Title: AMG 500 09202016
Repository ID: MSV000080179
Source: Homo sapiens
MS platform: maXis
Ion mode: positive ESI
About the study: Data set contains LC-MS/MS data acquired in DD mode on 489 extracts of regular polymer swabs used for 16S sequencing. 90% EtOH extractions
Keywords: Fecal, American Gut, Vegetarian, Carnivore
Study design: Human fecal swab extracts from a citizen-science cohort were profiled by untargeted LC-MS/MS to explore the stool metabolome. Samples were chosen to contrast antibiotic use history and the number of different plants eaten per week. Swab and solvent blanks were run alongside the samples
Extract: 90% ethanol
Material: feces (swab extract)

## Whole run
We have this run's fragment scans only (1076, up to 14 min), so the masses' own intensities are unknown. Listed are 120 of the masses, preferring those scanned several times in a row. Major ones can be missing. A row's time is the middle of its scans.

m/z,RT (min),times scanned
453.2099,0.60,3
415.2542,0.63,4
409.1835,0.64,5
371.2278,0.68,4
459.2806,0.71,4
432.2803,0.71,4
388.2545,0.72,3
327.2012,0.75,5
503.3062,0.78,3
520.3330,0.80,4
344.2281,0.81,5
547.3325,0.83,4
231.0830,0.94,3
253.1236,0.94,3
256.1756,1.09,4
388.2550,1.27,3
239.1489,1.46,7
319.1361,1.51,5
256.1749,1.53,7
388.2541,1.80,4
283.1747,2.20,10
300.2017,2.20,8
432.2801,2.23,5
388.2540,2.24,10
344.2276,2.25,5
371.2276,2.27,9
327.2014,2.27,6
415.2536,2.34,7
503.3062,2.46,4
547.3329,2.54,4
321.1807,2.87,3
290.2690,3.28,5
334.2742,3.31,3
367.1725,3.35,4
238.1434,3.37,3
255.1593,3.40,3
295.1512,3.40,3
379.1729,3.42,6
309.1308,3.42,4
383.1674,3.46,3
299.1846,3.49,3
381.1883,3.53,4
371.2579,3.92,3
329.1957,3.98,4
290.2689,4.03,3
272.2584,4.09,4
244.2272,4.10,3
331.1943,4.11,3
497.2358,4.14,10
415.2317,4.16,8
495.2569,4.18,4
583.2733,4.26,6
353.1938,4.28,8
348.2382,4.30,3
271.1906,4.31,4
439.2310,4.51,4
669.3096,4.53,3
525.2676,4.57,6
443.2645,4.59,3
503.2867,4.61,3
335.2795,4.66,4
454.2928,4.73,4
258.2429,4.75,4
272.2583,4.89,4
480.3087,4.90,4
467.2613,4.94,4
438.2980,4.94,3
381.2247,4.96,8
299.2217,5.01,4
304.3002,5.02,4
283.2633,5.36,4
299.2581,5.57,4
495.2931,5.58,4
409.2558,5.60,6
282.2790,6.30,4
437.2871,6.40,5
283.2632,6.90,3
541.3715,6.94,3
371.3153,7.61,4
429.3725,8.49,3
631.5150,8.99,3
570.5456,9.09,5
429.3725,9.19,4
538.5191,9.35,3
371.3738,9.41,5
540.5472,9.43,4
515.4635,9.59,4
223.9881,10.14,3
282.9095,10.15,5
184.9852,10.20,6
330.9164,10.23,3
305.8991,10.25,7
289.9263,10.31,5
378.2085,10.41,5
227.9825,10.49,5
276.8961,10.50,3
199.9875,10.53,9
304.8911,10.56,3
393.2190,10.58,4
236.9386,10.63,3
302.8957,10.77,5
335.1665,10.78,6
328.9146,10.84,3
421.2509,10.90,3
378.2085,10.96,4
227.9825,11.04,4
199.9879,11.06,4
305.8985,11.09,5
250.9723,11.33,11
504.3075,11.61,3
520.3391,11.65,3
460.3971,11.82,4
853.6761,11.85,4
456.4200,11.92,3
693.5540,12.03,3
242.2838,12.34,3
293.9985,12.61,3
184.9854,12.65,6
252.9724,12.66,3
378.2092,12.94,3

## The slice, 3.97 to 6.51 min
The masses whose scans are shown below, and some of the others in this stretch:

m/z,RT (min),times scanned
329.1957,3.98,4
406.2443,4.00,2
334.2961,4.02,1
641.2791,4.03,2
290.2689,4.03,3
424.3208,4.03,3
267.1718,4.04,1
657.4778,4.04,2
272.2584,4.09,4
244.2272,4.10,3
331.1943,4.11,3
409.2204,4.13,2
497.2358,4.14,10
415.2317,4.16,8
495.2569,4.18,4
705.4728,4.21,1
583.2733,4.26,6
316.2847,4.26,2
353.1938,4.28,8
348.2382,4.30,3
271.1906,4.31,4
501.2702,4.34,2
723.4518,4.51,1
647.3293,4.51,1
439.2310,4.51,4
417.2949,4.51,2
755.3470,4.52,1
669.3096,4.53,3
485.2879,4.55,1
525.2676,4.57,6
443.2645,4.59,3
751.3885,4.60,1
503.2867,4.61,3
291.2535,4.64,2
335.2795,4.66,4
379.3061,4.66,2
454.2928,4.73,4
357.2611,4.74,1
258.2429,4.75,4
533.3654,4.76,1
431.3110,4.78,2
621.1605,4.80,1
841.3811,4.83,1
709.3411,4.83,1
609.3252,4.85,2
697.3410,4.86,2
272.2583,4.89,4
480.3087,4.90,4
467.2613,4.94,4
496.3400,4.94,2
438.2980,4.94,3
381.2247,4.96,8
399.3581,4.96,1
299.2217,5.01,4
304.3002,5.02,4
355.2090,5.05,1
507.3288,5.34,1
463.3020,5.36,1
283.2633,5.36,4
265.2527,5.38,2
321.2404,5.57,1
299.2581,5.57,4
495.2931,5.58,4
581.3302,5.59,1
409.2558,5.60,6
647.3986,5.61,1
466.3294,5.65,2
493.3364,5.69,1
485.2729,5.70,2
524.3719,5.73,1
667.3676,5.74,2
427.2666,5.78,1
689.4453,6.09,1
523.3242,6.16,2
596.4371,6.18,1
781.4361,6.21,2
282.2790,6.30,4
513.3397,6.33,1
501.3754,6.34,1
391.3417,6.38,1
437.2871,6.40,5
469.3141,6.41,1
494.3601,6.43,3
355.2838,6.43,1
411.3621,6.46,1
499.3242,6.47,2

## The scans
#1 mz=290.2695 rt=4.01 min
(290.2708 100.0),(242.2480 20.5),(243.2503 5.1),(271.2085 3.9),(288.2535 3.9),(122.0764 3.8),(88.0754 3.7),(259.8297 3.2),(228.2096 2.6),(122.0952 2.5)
Fragments with one fitting formula: 88.0754 C4H10NO+.

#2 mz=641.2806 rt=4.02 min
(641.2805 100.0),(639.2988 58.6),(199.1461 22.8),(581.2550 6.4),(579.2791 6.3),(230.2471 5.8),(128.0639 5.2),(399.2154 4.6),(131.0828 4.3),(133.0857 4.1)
Fragments with one fitting formula: 133.0857 C6H13O3+.

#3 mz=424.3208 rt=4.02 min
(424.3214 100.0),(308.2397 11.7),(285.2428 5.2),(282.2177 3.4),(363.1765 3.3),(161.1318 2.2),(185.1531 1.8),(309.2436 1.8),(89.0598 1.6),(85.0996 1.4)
Fragments with one fitting formula: 161.1318 C12H17+, 89.0598 C4H9O2+.

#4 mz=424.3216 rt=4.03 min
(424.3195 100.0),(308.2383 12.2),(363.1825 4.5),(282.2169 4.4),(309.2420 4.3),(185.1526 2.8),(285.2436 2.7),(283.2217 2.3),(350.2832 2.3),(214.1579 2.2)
No confident match or formula.

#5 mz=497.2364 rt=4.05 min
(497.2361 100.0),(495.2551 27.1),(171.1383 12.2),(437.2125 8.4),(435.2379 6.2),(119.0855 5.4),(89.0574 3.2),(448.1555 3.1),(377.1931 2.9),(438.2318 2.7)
Mass differences fit C2H4O2 to 437.2125. Best ion formula, uncertain: C23H38NaO10+. A better scan would help confirm this.

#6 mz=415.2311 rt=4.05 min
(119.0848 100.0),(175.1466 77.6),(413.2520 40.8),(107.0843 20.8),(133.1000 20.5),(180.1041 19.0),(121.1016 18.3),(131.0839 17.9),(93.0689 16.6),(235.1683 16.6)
Fragments: 175.1466 C13H19+, 133.1000 C10H13+, 131.0839 C10H11+, 119.0848 C9H11+, 107.0843 C8H11+, 93.0689 C7H9+. Likely formula C21H34O8 ([M+H]+, ion C21H35O8+).
Chance of each structure for C21H34O8 [M+H]+: CC(=O)OC(C)C=CC1=C(C)CC(OC2OC(CO)C(O)C(O)C2O)CC1(C)C (in silico), p=0.11; not listed, p=0.89

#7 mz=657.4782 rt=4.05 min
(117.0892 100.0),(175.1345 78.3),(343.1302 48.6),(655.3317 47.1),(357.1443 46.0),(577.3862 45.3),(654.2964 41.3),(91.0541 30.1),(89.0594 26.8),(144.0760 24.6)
Best ion formula, uncertain: C33H69O12+. A better scan would help confirm this. Some main peaks are unassigned, so the spectrum may be mixed.

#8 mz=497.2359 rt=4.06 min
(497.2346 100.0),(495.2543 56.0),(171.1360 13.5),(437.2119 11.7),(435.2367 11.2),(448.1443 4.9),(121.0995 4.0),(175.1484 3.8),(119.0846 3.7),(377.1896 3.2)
Mass differences fit C2H4O2 to 437.2119. Best ion formula, uncertain: C23H38NaO10+. A better scan would help confirm this.

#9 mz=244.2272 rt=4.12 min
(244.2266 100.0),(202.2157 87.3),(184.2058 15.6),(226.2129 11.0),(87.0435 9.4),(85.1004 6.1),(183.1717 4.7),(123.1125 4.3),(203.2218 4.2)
Assigned ions: 202.2157 C12H28NO+, 184.2058 C12H26N+, 87.0435 C4H7O2+, 85.1004 C6H13+. Likely formula C14H29NO2 ([M+H]+, ion C14H30NO2+). Likely class: Carboxylic acids and derivatives.
Chance of each structure for C14H29NO2 [M+H]+: CCCCCCCCCCN(CCO)C(C)=O (in silico), p=0.21; not listed, p=0.79

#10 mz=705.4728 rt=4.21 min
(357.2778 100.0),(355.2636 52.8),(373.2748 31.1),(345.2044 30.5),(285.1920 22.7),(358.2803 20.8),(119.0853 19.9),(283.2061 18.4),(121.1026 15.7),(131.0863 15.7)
Fragments with one fitting formula: 119.0853 C9H11+.

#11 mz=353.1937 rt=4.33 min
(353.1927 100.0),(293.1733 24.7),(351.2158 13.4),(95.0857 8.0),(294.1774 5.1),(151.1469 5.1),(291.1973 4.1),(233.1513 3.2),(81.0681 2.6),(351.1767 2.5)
Fragments: 293.1733 C17H25O4+, 151.1469 C11H19+, 95.0857 C7H11+. Likely formula C17H30O6 ([M+Na]+, ion C17H30NaO6+).
Chance of each structure for C17H30O6 [M+Na]+: (3,7-diacetyloxy-2,8-dimethylnonan-5-yl) acetate, CC(=O)OC(CC(OC(C)=O)C(C)C)CC(OC(C)=O)C(C)C, p=0.11; 2,2-bis(acetyloxymethyl)nonyl acetate, CCCCCCCC(COC(C)=O)(COC(C)=O)COC(C)=O, p=0.11; not listed, p=0.78

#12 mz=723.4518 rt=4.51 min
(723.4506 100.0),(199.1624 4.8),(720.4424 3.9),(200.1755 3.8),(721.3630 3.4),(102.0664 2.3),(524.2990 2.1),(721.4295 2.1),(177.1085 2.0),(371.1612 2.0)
Best ion formula, uncertain: C34H68NaO14+. This ion alone may not settle the call.

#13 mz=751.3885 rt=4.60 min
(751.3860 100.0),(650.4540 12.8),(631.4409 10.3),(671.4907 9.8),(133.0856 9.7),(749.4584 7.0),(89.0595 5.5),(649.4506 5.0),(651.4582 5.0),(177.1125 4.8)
Fragments with one fitting formula: 133.0856 C6H13O3+, 89.0595 C4H9O2+. Possible markers: 133.0856 (polyethylene glycol unit), 89.0595 (polyethylene glycol unit).

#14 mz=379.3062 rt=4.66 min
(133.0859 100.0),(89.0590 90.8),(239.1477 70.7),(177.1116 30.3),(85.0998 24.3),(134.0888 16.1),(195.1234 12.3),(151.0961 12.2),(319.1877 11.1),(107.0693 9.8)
Assigned ions: 239.1477 C10H23O6+, 133.0859 C6H13O3+, 89.0590 C4H9O2+. Likely formula C20H42O6 ([M+H]+, ion C20H43O6+). Likely class: Organooxygen compounds.
Chance of each structure for C20H42O6 [M+H]+: 2-[2-[2-[2-(2-decoxyethoxy)ethoxy]ethoxy]ethoxy]ethanol, CCCCCCCCCCOCCOCCOCCOCCOCCO, p=0.43; CCCCCCCCC(C)OCCOCCOCCOCCOCCO, p=0.17; CCCCCCC(C)CCOCCOCCOCCOCCOCCO, p=0.04; not listed, p=0.36

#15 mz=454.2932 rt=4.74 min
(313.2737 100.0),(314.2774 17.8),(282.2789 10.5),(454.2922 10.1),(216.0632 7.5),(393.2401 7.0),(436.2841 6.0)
Fragments are those of a lysophosphatidylethanolamine. Mass fits LPE 16:0, C21H44NO7P, as [M+H]+. Branching and the place of the chain on the backbone are not determined.

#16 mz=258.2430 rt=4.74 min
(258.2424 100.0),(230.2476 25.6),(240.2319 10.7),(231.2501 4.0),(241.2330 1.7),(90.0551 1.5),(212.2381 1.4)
Assigned product ions: 240.2319 C15H30NO+, 230.2476 C14H32NO+, 90.0551 C3H8NO2+. Likely formula C15H31NO2 ([M+H]+, ion C15H32NO2+).

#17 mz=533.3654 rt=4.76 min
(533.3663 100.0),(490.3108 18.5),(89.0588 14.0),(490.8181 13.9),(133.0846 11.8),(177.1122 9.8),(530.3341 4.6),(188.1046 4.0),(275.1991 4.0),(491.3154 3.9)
Fragments with one fitting formula: 89.0588 C4H9O2+. Possible markers: 89.0588 (polyethylene glycol unit).

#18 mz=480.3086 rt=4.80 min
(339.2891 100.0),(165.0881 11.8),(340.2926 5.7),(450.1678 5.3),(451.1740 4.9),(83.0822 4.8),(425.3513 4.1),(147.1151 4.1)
Lipid: LPE 18:1 (C23H46NO7P, [M+H]+).

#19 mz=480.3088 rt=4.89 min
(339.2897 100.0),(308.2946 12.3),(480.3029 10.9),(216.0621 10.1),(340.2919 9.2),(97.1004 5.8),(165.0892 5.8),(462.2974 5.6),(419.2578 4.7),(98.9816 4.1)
Assigned product ions: 216.0621 C5H15NO6P+, 97.1004 C7H13+. [M+H]+ of LPE 18:1, C23H46NO7P (rule-based lipid annotation).

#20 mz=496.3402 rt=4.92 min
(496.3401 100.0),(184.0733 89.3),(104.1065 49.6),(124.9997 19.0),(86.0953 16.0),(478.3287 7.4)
Fragment formulas: 184.0733 C5H15NO4P+, 104.1065 C5H14NO+. LPC 16:0, C24H50NO7P, [M+H]+; lysophosphatidylcholine by its class-specific fragments.

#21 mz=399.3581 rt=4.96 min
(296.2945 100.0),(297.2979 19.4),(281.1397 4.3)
Composition C23H47N2O3+; not identified further.

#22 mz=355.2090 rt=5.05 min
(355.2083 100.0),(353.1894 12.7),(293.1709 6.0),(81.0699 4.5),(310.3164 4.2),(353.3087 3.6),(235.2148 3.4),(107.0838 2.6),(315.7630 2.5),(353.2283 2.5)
Fragments with one fitting formula: 81.0699 C6H9+.

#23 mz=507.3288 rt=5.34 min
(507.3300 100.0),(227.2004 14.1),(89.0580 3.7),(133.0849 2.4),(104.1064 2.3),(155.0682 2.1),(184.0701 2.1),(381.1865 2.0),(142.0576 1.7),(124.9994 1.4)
Fragments with one fitting formula: 133.0849 C6H13O3+, 104.1064 C5H14NO+. Possible markers: 133.0849 (polyethylene glycol unit), 104.1064 (choline).

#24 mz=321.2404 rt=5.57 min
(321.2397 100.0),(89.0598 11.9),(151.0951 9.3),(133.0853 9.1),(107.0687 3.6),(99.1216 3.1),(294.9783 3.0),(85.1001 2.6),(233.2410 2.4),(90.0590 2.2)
Best ion formula, uncertain: C18H34NaO3+. This ion alone may not settle the call.

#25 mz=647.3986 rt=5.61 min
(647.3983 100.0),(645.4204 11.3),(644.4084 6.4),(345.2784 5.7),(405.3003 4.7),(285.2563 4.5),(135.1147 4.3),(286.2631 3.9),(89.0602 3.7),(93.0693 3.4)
Fragments with one fitting formula: 93.0693 C7H9+.

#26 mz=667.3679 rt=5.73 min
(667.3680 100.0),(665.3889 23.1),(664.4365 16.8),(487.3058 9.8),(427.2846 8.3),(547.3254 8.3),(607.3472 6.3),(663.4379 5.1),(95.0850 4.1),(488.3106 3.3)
Fragments with one fitting formula: 95.0850 C7H11+.

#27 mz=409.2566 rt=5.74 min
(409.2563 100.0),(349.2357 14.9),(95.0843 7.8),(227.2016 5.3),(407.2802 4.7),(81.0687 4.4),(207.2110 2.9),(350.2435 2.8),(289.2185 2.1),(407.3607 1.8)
Best ion formula, uncertain: C21H38NaO6+. A better scan would help confirm this.

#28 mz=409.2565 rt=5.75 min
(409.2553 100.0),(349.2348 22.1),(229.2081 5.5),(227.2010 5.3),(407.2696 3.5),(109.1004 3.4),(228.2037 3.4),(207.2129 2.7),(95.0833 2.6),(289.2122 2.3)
Mass differences fit C2H4O2 to 349.2348. Best ion formula, uncertain: C21H38NaO6+. A better scan would help confirm this.

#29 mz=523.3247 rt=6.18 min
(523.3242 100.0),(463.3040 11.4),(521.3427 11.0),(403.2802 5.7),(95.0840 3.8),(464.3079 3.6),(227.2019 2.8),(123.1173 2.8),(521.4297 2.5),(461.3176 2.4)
Best ion formula, uncertain: C29H47O8+. A better scan would help confirm this.

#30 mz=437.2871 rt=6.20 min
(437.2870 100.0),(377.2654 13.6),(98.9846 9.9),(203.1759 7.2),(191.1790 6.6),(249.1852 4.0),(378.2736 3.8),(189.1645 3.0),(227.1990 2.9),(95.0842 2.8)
Mass differences fit C2H4O2 to 377.2654. Assigned product ions: 227.1990 C14H27O2+, 191.1790 C14H23+, 95.0842 C7H11+. Best ion formula, uncertain: C23H42NaO6+.

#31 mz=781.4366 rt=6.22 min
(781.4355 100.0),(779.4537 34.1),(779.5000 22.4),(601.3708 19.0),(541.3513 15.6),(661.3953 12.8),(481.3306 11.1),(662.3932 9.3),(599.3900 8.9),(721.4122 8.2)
Mass differences fit C2H4O2 to 721.4122, C6H12O6 to 601.3708.

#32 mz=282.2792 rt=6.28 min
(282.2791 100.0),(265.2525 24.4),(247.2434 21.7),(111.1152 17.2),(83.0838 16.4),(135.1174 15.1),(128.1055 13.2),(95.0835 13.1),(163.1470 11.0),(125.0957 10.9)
Mass differences fit NH3 to 265.2525. Assigned ions: 128.1055 C7H14NO+, 125.0957 C8H13O+. Composition C18H36NO+; not identified further.

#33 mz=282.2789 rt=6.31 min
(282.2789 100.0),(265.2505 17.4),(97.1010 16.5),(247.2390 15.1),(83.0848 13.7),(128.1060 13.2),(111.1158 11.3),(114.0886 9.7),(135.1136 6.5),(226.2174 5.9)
Mass differences fit NH3 to 265.2505. Assigned product ions: 265.2505 C18H33O+, 128.1060 C7H14NO+, 111.1158 C8H15+, 97.1010 C7H13+, 83.0848 C6H11+. Likely formula C18H35NO ([M+H]+, ion C18H36NO+). Likely class: Fatty Acyls.

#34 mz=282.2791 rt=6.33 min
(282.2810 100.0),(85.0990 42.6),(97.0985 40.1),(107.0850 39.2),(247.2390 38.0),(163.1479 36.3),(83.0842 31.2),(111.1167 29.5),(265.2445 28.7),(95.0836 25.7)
Fragments with one fitting formula: 111.1167 C8H15+.

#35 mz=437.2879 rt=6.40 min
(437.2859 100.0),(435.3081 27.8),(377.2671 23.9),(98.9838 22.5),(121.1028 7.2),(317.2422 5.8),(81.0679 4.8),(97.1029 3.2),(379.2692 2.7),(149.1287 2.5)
Best ion formula, uncertain: C23H42NaO6+. A better scan would help confirm this.

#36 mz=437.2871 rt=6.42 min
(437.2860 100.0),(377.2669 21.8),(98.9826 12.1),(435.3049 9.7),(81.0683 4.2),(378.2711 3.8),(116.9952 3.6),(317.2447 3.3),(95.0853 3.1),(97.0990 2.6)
Assigned product ions: 377.2669 C23H37O4+, 317.2447 C21H33O2+, 95.0853 C7H11+. Best ion formula, uncertain: C23H42NaO6+.

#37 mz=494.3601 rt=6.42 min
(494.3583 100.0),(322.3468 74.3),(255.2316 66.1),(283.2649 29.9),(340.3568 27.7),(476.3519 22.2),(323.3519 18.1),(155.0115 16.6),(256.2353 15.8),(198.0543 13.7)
Composition C25H53NO6P+; not identified further.

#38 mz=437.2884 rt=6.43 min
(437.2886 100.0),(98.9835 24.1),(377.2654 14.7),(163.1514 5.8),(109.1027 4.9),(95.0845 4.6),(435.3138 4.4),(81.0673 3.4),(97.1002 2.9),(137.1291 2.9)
Mass differences fit C2H4O2 to 377.2654. Fragments with one fitting formula: 97.1002 C7H13+, 95.0845 C7H11+.

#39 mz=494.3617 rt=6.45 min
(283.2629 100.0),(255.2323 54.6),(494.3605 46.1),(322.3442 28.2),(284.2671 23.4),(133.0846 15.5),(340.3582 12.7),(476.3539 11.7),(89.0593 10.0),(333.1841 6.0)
Composition C25H53NO6P+; not identified further. A better scan would help confirm this.

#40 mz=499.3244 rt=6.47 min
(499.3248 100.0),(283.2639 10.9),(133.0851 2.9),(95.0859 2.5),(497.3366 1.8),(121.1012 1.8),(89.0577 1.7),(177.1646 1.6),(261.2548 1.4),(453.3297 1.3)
Fragments with one fitting formula: 133.0851 C6H13O3+. Possible markers: 133.0851 (polyethylene glycol unit).

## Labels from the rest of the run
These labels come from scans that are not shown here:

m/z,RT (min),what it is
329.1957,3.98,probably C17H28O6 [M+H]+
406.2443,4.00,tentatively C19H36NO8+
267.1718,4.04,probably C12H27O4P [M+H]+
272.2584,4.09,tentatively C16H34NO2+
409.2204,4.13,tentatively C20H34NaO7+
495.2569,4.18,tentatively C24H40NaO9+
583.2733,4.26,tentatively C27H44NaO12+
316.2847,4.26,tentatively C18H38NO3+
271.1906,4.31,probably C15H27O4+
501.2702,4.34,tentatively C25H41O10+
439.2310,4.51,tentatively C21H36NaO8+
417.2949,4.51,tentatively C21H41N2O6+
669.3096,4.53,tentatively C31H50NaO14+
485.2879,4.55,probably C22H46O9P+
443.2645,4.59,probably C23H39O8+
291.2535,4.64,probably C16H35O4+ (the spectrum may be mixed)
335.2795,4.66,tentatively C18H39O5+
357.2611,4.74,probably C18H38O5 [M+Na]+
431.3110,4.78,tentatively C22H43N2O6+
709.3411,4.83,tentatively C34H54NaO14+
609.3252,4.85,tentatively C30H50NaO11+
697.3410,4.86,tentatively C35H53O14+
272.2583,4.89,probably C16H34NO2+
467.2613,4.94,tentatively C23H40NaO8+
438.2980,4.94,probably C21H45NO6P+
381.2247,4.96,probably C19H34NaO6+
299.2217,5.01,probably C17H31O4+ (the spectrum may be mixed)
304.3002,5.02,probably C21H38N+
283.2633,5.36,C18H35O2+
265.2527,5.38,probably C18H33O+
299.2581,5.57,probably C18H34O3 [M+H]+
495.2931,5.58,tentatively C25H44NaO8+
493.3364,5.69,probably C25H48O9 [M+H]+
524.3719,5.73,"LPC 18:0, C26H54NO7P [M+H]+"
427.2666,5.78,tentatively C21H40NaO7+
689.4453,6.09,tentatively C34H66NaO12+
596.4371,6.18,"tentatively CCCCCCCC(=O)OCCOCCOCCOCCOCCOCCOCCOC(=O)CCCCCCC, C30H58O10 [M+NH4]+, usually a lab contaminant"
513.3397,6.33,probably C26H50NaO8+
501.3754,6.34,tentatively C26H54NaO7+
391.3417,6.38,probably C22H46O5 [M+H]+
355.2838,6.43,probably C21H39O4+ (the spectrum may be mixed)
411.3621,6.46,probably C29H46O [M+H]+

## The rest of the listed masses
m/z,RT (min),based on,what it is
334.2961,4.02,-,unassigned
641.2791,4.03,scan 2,unassigned
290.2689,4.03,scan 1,unassigned
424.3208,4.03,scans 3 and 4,unassigned
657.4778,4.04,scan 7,tentatively C33H69O12+ (the spectrum may be mixed)
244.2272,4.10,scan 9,probably C14H29NO2 [M+H]+
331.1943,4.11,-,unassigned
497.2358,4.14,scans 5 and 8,tentatively C23H38NaO10+
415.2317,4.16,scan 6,probably C21H34O8 [M+H]+
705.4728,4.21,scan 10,unassigned
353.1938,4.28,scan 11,probably C17H30O6 [M+Na]+
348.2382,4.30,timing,probably [M+NH4]+ of the molecule that gives 353.1938 (C17H30O6)
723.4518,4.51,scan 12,tentatively C34H68NaO14+
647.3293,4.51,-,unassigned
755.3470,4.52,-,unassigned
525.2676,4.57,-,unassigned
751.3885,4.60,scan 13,unassigned
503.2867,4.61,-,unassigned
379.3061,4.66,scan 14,probably C20H42O6 [M+H]+
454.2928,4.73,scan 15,"LPE 16:0, C21H44NO7P [M+H]+"
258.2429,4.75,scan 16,probably C15H31NO2 [M+H]+
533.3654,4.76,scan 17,unassigned
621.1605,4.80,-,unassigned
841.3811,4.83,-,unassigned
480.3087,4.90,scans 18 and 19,"LPE 18:1, C23H46NO7P [M+H]+"
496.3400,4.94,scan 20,"LPC 16:0, C24H50NO7P [M+H]+"
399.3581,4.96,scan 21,probably C23H47N2O3+
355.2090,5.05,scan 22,unassigned
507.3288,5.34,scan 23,unassigned
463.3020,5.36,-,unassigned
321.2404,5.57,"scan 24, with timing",probably [M+Na]+ of the molecule that gives 299.2581 (C18H34O3)
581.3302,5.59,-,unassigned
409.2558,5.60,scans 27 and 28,tentatively C21H38NaO6+
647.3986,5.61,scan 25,unassigned
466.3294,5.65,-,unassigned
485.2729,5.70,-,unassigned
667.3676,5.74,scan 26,unassigned
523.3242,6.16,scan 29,tentatively C29H47O8+
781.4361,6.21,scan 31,unassigned
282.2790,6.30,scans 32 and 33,probably C18H35NO [M+H]+
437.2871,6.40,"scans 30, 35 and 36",tentatively C23H42NaO6+
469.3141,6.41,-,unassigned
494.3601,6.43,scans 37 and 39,probably C25H53NO6P+
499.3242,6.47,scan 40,unassigned

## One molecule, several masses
- At 4.28 min, 2 masses probably come from one molecule, C17H30O6: 353.1938 [M+Na]+ and 348.2382 [M+NH4]+.
- At 5.57 min, 2 masses probably come from one molecule, C18H34O3: 299.2581 [M+H]+ and 321.2404 [M+Na]+.